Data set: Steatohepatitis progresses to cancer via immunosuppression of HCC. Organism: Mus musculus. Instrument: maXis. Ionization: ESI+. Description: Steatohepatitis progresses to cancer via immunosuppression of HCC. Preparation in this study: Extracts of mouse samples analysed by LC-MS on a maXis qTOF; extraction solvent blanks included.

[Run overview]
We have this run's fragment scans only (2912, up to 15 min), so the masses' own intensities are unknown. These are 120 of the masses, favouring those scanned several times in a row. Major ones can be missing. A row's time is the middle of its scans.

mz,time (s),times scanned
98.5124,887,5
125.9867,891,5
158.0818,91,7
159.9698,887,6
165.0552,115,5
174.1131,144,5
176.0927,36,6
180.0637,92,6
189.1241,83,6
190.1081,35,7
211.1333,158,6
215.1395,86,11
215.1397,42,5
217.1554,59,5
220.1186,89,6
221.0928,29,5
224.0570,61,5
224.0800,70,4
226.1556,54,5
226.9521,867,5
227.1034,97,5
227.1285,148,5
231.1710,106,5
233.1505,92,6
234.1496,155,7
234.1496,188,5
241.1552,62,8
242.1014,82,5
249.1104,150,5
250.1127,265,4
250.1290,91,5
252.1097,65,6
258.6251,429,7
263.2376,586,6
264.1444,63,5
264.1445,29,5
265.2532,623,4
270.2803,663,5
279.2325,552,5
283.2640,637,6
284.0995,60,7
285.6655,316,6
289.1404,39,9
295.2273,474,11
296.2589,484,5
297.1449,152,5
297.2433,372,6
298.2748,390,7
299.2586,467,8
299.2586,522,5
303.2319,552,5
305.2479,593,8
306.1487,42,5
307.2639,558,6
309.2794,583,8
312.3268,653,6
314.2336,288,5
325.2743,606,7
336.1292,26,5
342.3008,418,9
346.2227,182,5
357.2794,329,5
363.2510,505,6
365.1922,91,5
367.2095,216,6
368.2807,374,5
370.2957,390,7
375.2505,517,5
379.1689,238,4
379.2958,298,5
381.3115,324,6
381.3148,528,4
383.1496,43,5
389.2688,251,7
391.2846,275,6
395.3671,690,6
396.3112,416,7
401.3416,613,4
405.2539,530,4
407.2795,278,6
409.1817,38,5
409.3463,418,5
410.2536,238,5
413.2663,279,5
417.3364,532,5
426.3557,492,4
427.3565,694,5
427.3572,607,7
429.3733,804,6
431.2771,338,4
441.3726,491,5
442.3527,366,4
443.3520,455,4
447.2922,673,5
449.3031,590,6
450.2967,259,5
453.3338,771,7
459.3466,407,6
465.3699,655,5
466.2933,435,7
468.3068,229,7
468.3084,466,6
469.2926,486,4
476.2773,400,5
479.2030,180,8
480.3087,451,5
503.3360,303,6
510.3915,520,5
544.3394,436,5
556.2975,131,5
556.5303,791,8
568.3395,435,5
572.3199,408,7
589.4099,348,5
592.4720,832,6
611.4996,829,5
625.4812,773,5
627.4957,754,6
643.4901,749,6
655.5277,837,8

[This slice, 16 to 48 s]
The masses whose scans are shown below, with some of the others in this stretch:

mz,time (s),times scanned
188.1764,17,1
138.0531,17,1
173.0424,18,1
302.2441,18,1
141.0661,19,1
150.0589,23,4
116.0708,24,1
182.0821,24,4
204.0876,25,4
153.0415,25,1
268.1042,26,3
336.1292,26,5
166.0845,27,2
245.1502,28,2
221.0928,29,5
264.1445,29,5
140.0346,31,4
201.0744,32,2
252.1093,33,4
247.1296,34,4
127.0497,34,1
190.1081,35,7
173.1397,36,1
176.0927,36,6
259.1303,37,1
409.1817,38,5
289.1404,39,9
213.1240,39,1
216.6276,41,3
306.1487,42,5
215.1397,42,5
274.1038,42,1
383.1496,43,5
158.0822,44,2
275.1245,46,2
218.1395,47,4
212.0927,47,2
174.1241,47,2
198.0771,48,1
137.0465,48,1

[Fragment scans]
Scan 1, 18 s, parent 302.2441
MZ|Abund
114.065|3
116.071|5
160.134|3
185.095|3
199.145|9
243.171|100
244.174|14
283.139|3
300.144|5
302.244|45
Losses from the precursor: C3H9N to 243.171. Tentative formulas, best first: C15H32N3O3+ 0.16. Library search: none.

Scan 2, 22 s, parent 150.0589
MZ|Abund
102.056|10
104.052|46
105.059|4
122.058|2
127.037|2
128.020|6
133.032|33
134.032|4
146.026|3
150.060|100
[M+H]+ of C5H11NO2S, probably Methionine, CSCCC(N)C(=O)O. (p = 0.83). Likely class: Carboxylic acids and derivatives. This scan alone may not settle the call.
Ranked candidates for C5H11NO2S [M+H]+:
  Methionine, CSCCC(N)C(=O)O (83%)
  other (17%)
Peak formulas, by exact mass:
  102.056: C4H8NO2+ loss of CH4S
  104.052: C4H10NS+ loss of CH2O2
  133.032: C5H9O2S+ loss of NH3
  150.060: precursor

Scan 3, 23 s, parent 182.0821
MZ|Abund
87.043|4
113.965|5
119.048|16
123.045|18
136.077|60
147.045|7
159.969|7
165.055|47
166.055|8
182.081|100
Ion formula C9H12NO3+; adduct and structure open. This scan alone may not settle the call.

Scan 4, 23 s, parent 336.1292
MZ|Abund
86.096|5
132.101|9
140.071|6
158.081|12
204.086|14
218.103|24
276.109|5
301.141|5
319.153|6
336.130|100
Losses from the precursor: C2H4O2 to 276.109, C5H8O4 to 204.086. Small ions: 86.096 C5H12N+. Possible markers: 86.096 (leucine or isoleucine immonium). No formula scored well. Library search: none.

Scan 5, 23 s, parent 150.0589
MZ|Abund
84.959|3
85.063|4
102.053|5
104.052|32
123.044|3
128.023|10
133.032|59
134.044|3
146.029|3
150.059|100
[M+H]+ of C5H11NO2S, probably Methionine, CSCCC(N)C(=O)O. This scan alone may not settle the call. (p = 0.78).
Ranked candidates for C5H11NO2S [M+H]+:
  Methionine, CSCCC(N)C(=O)O (78%)
  other (22%)
Peak formulas, by exact mass:
  104.052: C4H10NS+ loss of CH2O2
  133.032: C5H9O2S+ loss of NH3
  150.059: precursor

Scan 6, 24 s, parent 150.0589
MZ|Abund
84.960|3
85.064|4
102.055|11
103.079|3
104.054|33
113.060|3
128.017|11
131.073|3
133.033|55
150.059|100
[M+H]+ of C5H11NO2S, probably Methionine, CSCCC(N)C(=O)O. This scan alone may not settle the call. (p = 0.81).
Ranked candidates for C5H11NO2S [M+H]+:
  Methionine, CSCCC(N)C(=O)O (81%)
  other (19%)
Peak formulas, by exact mass:
  102.055: C4H8NO2+ loss of CH4S
  104.054: C4H10NS+ loss of CH2O2
  133.033: C5H9O2S+ loss of NH3
  150.059: precursor

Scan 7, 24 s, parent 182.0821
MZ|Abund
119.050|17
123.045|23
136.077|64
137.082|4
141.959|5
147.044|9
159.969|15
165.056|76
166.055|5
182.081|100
[M+H]+ of C9H11NO3. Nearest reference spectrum Tyrosine, NC(Cc1ccc(O)cc1)C(=O)O; the fit is partial, so an isomer is as likely.
Peak formulas, by exact mass:
  119.050: C8H7O+ loss of CH5NO2
  123.045: C7H7O2+ loss of C2H5NO
  136.077: C8H10NO+ loss of CH2O2
  147.044: C9H7O2+ loss of H2O + NH3
  165.056: C9H9O3+ loss of NH3
  182.081: precursor

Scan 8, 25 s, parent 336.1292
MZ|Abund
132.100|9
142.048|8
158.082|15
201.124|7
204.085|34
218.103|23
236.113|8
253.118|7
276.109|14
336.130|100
Losses from the precursor: C2H4O2 to 276.109. No formula scored well. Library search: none.

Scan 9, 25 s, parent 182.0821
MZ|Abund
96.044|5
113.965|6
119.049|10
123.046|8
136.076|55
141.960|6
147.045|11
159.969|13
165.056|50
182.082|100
[M+H]+ of C9H11NO3: Tyrosine, NC(Cc1ccc(O)cc1)C(=O)O. This scan alone may not settle the call. (p = 0.91).
Ranked candidates for C9H11NO3 [M+H]+:
  Tyrosine, NC(Cc1ccc(O)cc1)C(=O)O (91%)
  other (9%)
Peak formulas, by exact mass:
  96.044: C5H6NO+ loss of C4H6O2
  119.049: C8H7O+ loss of CH5NO2
  136.076: C8H10NO+ tyrosine immonium
  147.045: C9H7O2+ loss of H2O + NH3
  165.056: C9H9O3+ loss of NH3
  182.082: precursor

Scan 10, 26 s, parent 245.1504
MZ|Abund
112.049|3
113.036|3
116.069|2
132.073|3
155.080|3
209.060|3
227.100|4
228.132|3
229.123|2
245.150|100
Tentative composition C11H21N2O4+. The call may need more than this one scan.

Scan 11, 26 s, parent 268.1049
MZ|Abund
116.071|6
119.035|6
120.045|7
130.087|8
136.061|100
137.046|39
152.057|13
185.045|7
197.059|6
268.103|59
[M+H]+ of C10H13N5O4, probably Adenosine, Nc1ncnc2c1ncn2C1OC(CO)C(O)C1O. (p = 0.77).
Ranked candidates for C10H13N5O4 [M+H]+:
  Adenosine, Nc1ncnc2c1ncn2C1OC(CO)C(O)C1O (77%)
  other (23%)
Peak formulas, by exact mass:
  116.071: C5H10NO2+
  119.035: C5H3N4+
  120.045: C7H6NO+
  130.087: C6H12NO2+
  136.061: C5H6N5+ protonated adenine
  137.046: C5H5N4O+
  152.057: C5H6N5O+
  185.045: C9H5N4O+
  268.103: precursor

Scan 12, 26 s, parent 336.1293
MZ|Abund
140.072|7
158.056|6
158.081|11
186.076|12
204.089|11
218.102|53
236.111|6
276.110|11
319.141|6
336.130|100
Losses from the precursor: C5H8O4 to 204.089. No formula scored well. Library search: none.

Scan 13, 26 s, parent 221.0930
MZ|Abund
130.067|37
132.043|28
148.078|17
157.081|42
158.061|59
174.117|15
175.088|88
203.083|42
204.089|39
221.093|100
Tentative composition C11H13N2O3+. (p = 0.66).
Peak formulas, by exact mass:
  130.067: C9H8N+ loss of C2H5NO3
  158.061: C10H8NO+ loss of CH5NO2
  175.088: C10H11N2O+ loss of CH2O2
  203.083: C11H11N2O2+ loss of H2O
  204.089: C11H12N2O2+•
  221.093: precursor

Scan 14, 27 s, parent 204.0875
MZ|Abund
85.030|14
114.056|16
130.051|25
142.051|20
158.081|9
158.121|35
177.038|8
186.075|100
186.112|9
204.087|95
Tentative composition C8H14NO5+. (p = 0.83).
Peak formulas, by exact mass:
  114.056: C5H8NO2+ loss of C3H6O3
  130.051: C5H8NO3+ loss of C3H6O2
  142.051: C6H8NO3+ loss of C2H6O2
  158.081: C7H12NO3+ loss of CH2O2
  186.075: C8H12NO4+ loss of H2O
  204.087: precursor

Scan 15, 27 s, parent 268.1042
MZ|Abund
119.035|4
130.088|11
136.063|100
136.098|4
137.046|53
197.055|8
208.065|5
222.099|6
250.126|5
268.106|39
[M+H]+ of C10H13N5O4; best candidate, uncertain: Adenosine, Nc1ncnc2c1ncn2C1OC(CO)C(O)C1O. (p = 0.61).
Ranked candidates for C10H13N5O4 [M+H]+:
  Adenosine, Nc1ncnc2c1ncn2C1OC(CO)C(O)C1O (61%)
  other (39%)
Peak formulas, by exact mass:
  136.063: C5H6N5+
  137.046: C5H5N4O+
  222.099: C9H12N5O2+ loss of CH2O2
  268.106: precursor

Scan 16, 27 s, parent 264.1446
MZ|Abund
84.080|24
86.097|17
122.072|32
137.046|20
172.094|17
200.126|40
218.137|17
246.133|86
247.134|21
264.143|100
Ion formula C11H22NO6+; adduct and structure open. This scan alone may not settle the call.

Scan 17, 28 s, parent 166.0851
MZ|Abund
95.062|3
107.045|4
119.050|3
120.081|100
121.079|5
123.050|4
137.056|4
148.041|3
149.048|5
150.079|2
Small ions: 120.081 C8H10N+. Possible markers: 120.081 (phenylalanine immonium). Tentative formulas, best first: C9H12NO2+ 0.73. Top candidate: [M+H]+ of C9H11NO2. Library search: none.

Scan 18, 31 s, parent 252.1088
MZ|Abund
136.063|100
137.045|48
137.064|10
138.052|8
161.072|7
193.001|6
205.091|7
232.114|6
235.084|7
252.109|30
Ion C10H14N5O3+, likely [M+H]+ of C10H13N5O3; structure open. (p = 0.91).
Ranked candidates for C10H13N5O3 [M+H]+:
  cordycepin, Nc1ncnc2c1ncn2C1OC(CO)CC1O (11%)
  Deoxyadenosine, Nc1ncnc2c1ncn2C1CC(O)C(CO)O1 (5%)
  Oxetanocin A, Nc1ncnc2c1ncn2C1OC(CO)C1CO (4%)
  other (80%)
Peak formulas, by exact mass:
  136.063: C5H6N5+
  161.072: C9H9N2O+ loss of CH5N3O2
  235.084: C10H11N4O3+ loss of NH3
  252.109: precursor

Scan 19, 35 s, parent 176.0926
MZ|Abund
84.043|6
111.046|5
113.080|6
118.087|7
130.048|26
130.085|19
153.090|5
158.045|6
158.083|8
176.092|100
Tentative composition C7H14NO4+.

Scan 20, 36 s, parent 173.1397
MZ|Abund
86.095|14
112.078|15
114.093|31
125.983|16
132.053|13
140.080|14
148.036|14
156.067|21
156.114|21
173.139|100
Losses from the precursor: NH3 to 156.114. No formula scored well. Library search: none.

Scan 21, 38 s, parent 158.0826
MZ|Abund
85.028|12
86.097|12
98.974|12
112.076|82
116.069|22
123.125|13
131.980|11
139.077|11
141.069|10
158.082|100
Tentative composition C7H12NO3+. This scan alone may not settle the call.

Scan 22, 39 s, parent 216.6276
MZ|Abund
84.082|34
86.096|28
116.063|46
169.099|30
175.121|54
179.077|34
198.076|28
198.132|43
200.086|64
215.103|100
No formula scored well. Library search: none.

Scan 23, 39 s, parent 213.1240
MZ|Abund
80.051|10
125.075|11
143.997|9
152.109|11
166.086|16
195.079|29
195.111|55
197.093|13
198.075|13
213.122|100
No formula scored well. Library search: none.

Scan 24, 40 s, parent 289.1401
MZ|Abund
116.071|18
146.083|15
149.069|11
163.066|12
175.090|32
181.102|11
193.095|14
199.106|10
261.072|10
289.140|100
Tentative composition C12H21N2O6+. This scan alone may not settle the call.

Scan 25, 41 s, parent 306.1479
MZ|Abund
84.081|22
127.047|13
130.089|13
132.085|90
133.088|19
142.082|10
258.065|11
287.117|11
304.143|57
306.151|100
Small ions: 84.081 C5H10N+. Possible markers: 84.081 (lysine or pipecolate immonium). No formula scored well. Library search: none.

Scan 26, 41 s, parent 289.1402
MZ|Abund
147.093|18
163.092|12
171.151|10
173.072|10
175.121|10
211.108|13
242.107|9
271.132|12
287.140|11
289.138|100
Tentative composition C12H21N2O6+. This scan alone may not settle the call.

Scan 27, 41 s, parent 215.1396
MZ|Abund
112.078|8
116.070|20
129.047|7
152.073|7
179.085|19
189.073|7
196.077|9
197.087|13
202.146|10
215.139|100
Tentative composition C10H19N2O3+. This scan alone may not settle the call.

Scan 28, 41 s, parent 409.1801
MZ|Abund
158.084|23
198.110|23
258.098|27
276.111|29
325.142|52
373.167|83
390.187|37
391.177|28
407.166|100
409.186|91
No formula scored well. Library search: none.

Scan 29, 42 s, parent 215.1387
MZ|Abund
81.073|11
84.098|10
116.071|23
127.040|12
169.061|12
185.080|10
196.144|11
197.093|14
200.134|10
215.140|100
Tentative composition C10H19N2O3+.

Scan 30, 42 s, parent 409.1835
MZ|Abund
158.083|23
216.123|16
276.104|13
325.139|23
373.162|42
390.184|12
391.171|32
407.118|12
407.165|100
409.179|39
Tentative composition C21H29O8+. The call may need more than this one scan. Some main peaks are unassigned, so the spectrum may be mixed.

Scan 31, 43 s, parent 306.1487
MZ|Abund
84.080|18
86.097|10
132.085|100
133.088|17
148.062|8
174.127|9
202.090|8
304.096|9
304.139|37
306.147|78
Small ions: 86.097 C5H12N+, 84.080 C5H10N+. Possible markers: 84.080 (lysine or pipecolate immonium). No formula scored well. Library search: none.

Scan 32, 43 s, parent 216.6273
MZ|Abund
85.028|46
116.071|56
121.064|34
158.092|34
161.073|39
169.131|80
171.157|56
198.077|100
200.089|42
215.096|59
No formula scored well. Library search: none.

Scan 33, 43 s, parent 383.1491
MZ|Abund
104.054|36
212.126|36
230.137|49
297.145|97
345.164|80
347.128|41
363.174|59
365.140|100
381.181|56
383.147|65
Losses from the precursor: H2O to 365.140, 2 H2O to 347.128. No formula scored well. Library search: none.

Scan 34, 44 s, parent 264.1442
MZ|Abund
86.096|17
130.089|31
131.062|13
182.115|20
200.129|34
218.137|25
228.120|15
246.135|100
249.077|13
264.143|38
Ion C11H22NO6+, likely [M+H]+ of C11H21NO6; structure open. (p = 0.70). Likely class: Carboxylic acids and derivatives.
Peak formulas, by exact mass:
  86.096: C5H12N+
  200.129: C10H18NO3+ loss of CH2O2 + H2O
  218.137: C10H20NO4+ loss of CH2O2
  246.135: C11H20NO5+ loss of H2O
  264.143: precursor

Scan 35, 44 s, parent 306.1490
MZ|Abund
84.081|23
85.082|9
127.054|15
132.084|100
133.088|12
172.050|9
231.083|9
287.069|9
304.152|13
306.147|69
Small ions: 84.081 C5H10N+. Possible markers: 84.081 (lysine or pipecolate immonium). No formula scored well. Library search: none.

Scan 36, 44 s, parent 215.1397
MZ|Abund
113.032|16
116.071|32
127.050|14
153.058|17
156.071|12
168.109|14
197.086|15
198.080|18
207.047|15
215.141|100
Tentative composition C10H19N2O3+.

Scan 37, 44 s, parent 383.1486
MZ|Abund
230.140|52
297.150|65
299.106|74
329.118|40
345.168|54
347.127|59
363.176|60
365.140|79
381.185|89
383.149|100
Losses from the precursor: H2O to 365.140, 2 H2O to 347.127, 3 H2O to 329.118, C3H2O3 to 297.150. No formula scored well. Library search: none.

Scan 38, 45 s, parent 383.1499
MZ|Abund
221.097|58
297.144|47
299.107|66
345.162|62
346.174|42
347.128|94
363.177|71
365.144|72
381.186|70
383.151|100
Losses from the precursor: 2 H2O to 347.128, C6H10O5 to 221.097. No formula scored well. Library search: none.

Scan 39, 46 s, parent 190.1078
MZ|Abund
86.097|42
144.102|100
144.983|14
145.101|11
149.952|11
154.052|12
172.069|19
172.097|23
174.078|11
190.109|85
Ion formula C8H16NO4+; adduct and structure open. (p = 0.99). Likely class: Carboxylic acids and derivatives.
Peak formulas, by exact mass:
  86.097: C5H12N+
  144.102: C7H14NO2+ loss of CH2O2
  172.097: C8H14NO3+ loss of H2O
  174.078: C7H12NO4+ loss of CH4
  190.109: precursor

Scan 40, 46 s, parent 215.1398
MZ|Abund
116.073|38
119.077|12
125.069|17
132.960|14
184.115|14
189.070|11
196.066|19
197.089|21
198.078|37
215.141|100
Tentative composition C10H19N2O3+. This scan alone may not settle the call. Some main peaks are unassigned, so the spectrum may be mixed.

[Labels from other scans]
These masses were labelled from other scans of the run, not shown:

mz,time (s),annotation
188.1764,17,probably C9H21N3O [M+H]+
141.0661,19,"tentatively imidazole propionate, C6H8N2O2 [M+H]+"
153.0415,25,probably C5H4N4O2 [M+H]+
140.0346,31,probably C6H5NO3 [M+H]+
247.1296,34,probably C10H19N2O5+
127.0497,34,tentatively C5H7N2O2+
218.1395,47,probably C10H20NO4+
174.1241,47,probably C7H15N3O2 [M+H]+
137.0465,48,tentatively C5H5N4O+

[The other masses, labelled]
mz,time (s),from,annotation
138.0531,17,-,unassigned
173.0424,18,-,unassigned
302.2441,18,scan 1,unassigned
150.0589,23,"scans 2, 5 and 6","likely Methionine, C5H11NO2S [M+H]+"
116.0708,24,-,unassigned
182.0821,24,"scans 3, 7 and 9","likely Tyrosine, C9H11NO3 [M+H]+"
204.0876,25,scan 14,tentatively C8H14NO5+
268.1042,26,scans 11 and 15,"likely Adenosine, C10H13N5O4 [M+H]+"
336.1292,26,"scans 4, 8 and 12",unassigned
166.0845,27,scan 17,unassigned
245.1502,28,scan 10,tentatively C11H21N2O4+
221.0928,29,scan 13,tentatively C11H13N2O3+
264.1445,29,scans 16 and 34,probably C11H21NO6 [M+H]+
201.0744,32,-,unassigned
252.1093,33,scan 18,probably C10H13N5O3 [M+H]+
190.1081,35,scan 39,C8H16NO4+
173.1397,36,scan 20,unassigned
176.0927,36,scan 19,tentatively C7H14NO4+
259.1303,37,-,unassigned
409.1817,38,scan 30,tentatively C21H29O8+ (the spectrum may be mixed)
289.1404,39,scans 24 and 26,tentatively C12H21N2O6+
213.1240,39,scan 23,unassigned
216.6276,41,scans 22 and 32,unassigned
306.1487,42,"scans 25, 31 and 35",unassigned
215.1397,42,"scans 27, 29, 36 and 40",tentatively C10H19N2O3+
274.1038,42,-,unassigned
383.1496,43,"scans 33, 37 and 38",unassigned
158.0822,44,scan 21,tentatively C7H12NO3+
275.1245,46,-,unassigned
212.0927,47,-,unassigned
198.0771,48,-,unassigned